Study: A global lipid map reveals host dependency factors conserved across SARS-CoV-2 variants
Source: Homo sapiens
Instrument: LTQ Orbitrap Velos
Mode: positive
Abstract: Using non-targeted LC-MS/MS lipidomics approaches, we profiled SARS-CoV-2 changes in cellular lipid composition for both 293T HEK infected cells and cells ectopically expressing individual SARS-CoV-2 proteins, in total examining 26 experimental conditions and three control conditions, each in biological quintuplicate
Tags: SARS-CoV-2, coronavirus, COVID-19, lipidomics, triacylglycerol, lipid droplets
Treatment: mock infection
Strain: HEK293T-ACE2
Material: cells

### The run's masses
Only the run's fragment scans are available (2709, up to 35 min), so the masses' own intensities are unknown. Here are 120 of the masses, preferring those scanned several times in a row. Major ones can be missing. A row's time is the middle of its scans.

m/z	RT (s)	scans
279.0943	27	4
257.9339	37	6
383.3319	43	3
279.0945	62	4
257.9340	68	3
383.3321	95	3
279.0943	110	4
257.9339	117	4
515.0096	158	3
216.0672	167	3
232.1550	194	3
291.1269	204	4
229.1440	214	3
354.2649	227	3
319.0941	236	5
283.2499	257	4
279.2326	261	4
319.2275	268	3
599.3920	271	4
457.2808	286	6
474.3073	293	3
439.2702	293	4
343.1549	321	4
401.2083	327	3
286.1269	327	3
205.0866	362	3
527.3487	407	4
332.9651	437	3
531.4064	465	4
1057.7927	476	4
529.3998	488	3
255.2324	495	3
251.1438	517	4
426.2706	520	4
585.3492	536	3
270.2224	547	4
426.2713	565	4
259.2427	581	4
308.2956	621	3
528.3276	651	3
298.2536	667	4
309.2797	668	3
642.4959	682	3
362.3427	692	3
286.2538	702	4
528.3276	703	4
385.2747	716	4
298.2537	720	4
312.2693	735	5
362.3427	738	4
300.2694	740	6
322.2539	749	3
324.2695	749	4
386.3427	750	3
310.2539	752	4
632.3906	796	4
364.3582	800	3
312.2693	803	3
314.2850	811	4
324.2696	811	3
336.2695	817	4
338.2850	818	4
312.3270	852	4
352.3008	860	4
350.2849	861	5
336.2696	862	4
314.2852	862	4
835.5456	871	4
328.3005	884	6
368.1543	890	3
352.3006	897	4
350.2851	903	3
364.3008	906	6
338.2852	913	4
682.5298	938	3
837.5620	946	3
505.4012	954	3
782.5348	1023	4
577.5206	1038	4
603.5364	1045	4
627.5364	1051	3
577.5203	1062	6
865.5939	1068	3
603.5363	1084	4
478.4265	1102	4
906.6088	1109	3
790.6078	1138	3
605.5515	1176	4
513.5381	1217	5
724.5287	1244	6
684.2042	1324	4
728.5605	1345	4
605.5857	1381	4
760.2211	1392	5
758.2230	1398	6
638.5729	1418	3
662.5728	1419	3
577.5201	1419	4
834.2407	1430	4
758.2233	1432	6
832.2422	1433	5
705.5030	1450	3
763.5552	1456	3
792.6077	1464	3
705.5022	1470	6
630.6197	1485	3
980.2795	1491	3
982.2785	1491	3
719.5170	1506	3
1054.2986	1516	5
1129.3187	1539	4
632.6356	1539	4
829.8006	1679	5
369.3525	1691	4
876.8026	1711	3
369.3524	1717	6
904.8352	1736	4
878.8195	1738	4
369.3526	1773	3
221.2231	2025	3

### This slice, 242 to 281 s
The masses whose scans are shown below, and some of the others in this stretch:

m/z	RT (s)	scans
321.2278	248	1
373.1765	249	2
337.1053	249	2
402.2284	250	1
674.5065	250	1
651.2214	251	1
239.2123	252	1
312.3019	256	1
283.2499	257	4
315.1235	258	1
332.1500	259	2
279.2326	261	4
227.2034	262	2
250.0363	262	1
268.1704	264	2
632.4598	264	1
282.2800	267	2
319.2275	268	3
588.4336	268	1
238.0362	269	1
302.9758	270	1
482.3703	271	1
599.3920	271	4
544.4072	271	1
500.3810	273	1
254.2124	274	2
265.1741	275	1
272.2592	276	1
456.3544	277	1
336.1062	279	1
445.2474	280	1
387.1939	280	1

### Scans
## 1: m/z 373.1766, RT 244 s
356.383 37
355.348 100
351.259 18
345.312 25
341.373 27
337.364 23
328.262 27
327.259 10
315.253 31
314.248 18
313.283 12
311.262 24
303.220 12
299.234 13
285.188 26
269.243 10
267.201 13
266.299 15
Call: Ion formula probably C20H25N2O5+. A better scan would help confirm this. Some main peaks are unassigned, so the spectrum may be mixed.

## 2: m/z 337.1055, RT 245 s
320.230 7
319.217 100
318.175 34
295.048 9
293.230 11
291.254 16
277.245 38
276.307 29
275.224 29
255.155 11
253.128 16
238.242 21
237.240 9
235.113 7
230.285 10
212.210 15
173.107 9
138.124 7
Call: Low-mass fragments fit 173.107 C11H13N2+.

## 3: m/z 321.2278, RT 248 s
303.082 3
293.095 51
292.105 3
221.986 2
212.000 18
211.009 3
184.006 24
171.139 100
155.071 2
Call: Ion C16H33O6+, likely [M+H]+ of C16H32O6; structure open.
Ranked candidates for C16H32O6 [M+H]+:
- 2-[2-[2-(2-hydroxyethoxy)ethoxy]ethoxy]ethyl octanoate, CCCCCCCC(=O)OCCOCCOCCOCCO (45%)
- CCCCC(CC)C(=O)OCCOCCOCCOCCO (5%)
- not listed (50%)

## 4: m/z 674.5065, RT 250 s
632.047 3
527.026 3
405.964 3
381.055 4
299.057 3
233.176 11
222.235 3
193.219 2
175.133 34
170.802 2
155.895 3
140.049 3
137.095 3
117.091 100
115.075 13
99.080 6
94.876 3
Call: [M+NH4]+ of C33H68O12; best candidate, uncertain: PPG (11), CC(O)COC(C)COC(C)COC(C)COC(C)COC(C)COC(C)COC(C)COC(C)COC(C)COC(C)CO. Class: Organooxygen compounds.
Ranked candidates for C33H68O12 [M+NH4]+:
- PPG (11), CC(O)COC(C)COC(C)COC(C)COC(C)COC(C)COC(C)COC(C)COC(C)COC(C)COC(C)CO (69%)
- not listed (31%)

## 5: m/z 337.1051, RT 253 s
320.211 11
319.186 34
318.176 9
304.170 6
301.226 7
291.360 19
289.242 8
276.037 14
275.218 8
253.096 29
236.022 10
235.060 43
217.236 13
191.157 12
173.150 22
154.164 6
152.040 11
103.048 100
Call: Ion formula probably C18H18NaO5+. Another ion of the same compound would help confirm this. Some main peaks are unassigned, so the spectrum may be mixed.

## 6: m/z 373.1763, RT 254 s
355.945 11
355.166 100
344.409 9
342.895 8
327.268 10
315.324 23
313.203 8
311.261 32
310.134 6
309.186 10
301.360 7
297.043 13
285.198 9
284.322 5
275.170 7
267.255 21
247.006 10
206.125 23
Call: Precursor loses H2O to 355.166. Ion formula probably C20H25N2O5+. Some main peaks are unassigned, so the spectrum may be mixed.

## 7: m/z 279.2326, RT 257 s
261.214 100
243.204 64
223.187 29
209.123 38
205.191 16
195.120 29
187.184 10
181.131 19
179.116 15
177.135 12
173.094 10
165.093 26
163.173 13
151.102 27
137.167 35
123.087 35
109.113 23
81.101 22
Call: Composition C18H31O2+; not identified further. A better scan would help confirm this. Some main peaks are unassigned, so the spectrum may be mixed.

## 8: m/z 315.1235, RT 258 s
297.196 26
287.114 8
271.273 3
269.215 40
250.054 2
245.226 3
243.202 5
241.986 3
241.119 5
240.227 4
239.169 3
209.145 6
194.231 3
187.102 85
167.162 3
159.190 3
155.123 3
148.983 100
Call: Ion formula probably C18H19O5+. A better scan would help confirm this. Some main peaks are unassigned, so the spectrum may be mixed.

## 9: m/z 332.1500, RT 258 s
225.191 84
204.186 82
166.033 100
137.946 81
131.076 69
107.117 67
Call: Ion formula probably C18H22NO5+. A better scan would help confirm this.

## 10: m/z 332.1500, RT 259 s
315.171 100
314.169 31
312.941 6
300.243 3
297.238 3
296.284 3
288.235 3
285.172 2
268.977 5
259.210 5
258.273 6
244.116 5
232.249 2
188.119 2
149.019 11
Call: Ion formula probably C18H22NO5+. Some main peaks are unassigned, so the spectrum may be mixed.

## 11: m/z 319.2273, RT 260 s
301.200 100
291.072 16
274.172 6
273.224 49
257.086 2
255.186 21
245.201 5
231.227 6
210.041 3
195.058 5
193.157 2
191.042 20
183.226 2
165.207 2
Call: Ion formula probably C20H31O3+. Some main peaks are unassigned, so the spectrum may be mixed.

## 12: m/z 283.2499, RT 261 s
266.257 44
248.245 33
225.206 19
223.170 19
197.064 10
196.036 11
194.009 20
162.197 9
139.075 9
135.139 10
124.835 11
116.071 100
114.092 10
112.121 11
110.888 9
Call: Low-mass fragments fit 114.092 C6H12NO+.

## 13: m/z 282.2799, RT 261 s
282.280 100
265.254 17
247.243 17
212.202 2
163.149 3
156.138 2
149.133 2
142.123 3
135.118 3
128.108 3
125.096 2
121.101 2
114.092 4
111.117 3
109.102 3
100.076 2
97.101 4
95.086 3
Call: Precursor loses NH3 to 265.254, H2O + NH3 to 247.243. Tentatively the lipid FA 18:1 amide (C18H35NO, [M+H]+).

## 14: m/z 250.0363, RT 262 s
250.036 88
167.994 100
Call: Ion C12H12NOS2+, likely [M+H]+ of C12H11NOS2; structure open. A better scan would help confirm this.

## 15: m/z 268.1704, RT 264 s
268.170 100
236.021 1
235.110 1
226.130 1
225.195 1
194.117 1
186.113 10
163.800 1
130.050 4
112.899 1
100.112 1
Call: Low-mass fragments fit 100.112 C6H14N+.

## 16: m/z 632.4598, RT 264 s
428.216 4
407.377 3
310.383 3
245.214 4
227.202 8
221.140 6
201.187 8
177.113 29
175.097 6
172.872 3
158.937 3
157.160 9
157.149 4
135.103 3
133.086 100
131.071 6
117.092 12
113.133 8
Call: [M+NH4]+ of C30H62O12; best candidate, uncertain: CCCCCCCCOCCOCCOCCOCCOCCOCCOCCOCCOCCOCCOCCO. Class: Organooxygen compounds.
Ranked candidates for C30H62O12 [M+NH4]+:
- CCCCCCCCOCCOCCOCCOCCOCCOCCOCCOCCOCCOCCOCCO (65%)
- not listed (35%)

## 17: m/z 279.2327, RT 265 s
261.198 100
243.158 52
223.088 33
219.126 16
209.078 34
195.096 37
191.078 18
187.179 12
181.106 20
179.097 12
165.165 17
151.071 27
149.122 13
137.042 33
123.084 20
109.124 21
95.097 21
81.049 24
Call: Composition C18H31O2+; not identified further. A better scan would help confirm this. Some main peaks are unassigned, so the spectrum may be mixed.

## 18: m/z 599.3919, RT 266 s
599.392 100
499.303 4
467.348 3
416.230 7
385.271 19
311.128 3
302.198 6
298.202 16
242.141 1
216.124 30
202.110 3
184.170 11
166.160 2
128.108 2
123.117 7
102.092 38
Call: Low-mass fragments fit 128.108 C7H14NO+, 123.117 C9H15+, 102.092 C5H12NO+. Candidate ion formulas, none certain: C31H55N2O9+ 0.47.

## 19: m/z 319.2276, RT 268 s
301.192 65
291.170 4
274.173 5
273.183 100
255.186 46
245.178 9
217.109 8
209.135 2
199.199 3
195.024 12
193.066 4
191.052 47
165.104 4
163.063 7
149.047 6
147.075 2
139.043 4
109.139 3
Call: Ion formula probably C20H31O3+. A better scan would help confirm this. Some main peaks are unassigned, so the spectrum may be mixed.

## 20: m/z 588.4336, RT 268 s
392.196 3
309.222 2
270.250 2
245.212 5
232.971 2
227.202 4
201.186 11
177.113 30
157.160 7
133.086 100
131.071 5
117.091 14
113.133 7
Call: [M+NH4]+ of C28H58O11; best candidate, uncertain: CCCCCCCCOCCOCCOCCOCCOCCOCCOCCOCCOCCOCCO. Class: Organooxygen compounds.
Ranked candidates for C28H58O11 [M+NH4]+:
- CCCCCCCCOCCOCCOCCOCCOCCOCCOCCOCCOCCOCCO (60%)
- CCCCC(CC)COCCOCCOCCOCCOCCOCCOCCOCCOCCOCCO (5%)
- not listed (35%)

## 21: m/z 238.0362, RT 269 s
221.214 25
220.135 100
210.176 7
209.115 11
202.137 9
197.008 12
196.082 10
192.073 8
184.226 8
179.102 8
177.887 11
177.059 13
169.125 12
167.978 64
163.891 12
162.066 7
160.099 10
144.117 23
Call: Ion formula probably C11H12NOS2+. A better scan would help confirm this. Some main peaks are unassigned, so the spectrum may be mixed.

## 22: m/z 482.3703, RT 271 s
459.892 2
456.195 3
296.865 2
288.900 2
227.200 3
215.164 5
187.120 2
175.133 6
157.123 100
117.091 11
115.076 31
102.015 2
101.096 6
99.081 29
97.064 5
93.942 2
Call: Ion C24H52NO8+, likely [M+NH4]+ of C24H48O8; structure open. Class: Organooxygen compounds.
Ranked candidates for C24H48O8 [M+NH4]+:
- C=CCOCC(C)OCC(C)OCC(C)OCC(C)OCC(C)OCC(C)OCC(C)O (in silico) (18%)
- C=CCOC(C)COC(C)COC(C)COC(C)COC(C)COC(C)COC(C)CO (in silico) (3%)
- not listed (79%)

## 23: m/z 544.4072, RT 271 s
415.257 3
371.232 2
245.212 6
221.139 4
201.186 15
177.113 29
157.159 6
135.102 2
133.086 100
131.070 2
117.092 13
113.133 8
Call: [M+NH4]+ of C26H54O10; best candidate, uncertain: CCCCCCCCOCCOCCOCCOCCOCCOCCOCCOCCOCCO. Class: Organooxygen compounds.
Ranked candidates for C26H54O10 [M+NH4]+:
- CCCCCCCCOCCOCCOCCOCCOCCOCCOCCOCCOCCO (55%)
- CCCCC(CC)COCCOCCOCCOCCOCCOCCOCCOCCOCCO (6%)
- not listed (39%)

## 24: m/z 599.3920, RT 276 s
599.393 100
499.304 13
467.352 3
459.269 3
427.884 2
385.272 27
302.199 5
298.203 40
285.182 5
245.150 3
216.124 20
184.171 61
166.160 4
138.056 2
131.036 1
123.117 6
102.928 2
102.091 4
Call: Low-mass fragments fit 166.160 C11H20N+, 123.117 C9H15+.

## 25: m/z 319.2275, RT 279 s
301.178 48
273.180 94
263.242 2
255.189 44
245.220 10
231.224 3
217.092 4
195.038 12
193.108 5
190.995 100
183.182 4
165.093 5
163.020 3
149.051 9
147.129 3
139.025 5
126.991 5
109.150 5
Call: Composition C20H31O3+; not identified further. A better scan would help confirm this. Some main peaks are unassigned, so the spectrum may be mixed.

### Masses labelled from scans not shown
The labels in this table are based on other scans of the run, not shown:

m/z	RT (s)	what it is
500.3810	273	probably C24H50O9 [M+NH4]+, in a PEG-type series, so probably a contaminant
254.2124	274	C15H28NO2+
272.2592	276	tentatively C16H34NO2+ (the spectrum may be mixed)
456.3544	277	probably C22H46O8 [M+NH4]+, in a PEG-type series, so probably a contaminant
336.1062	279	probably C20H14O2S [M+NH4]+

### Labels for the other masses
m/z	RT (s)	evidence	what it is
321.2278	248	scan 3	probably C16H32O6 [M+H]+
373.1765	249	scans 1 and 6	tentatively C20H25N2O5+ (the spectrum may be mixed)
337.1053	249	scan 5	tentatively C18H18NaO5+ (the spectrum may be mixed)
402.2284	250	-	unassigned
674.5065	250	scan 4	tentatively PPG (11), C33H68O12 [M+NH4]+, usually a lab contaminant
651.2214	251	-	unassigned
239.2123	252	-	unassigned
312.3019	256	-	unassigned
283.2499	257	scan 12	unassigned
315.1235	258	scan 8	tentatively C18H19O5+ (the spectrum may be mixed)
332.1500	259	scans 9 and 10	tentatively C18H22NO5+
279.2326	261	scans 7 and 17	probably C18H31O2+ (the spectrum may be mixed)
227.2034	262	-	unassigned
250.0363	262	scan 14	probably C12H11NOS2 [M+H]+
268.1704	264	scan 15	unassigned
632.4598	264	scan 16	tentatively CCCCCCCCOCCOCCOCCOCCOCCOCCOCCOCCOCCOCCOCCO, C30H62O12 [M+NH4]+, usually a lab contaminant
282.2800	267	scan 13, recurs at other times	tentatively FA 18:1 amide, C18H35NO [M+H]+, usually a lab contaminant (perhaps background, or a peak's tail)
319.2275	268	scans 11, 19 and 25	tentatively C20H31O3+ (the spectrum may be mixed)
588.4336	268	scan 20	tentatively CCCCCCCCOCCOCCOCCOCCOCCOCCOCCOCCOCCOCCO, C28H58O11 [M+NH4]+, usually a lab contaminant
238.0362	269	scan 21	tentatively C11H12NOS2+ (the spectrum may be mixed)
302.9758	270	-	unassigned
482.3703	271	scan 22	probably C24H48O8 [M+NH4]+
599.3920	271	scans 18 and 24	unassigned
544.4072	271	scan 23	tentatively CCCCCCCCOCCOCCOCCOCCOCCOCCOCCOCCOCCO, C26H54O10 [M+NH4]+, usually a lab contaminant
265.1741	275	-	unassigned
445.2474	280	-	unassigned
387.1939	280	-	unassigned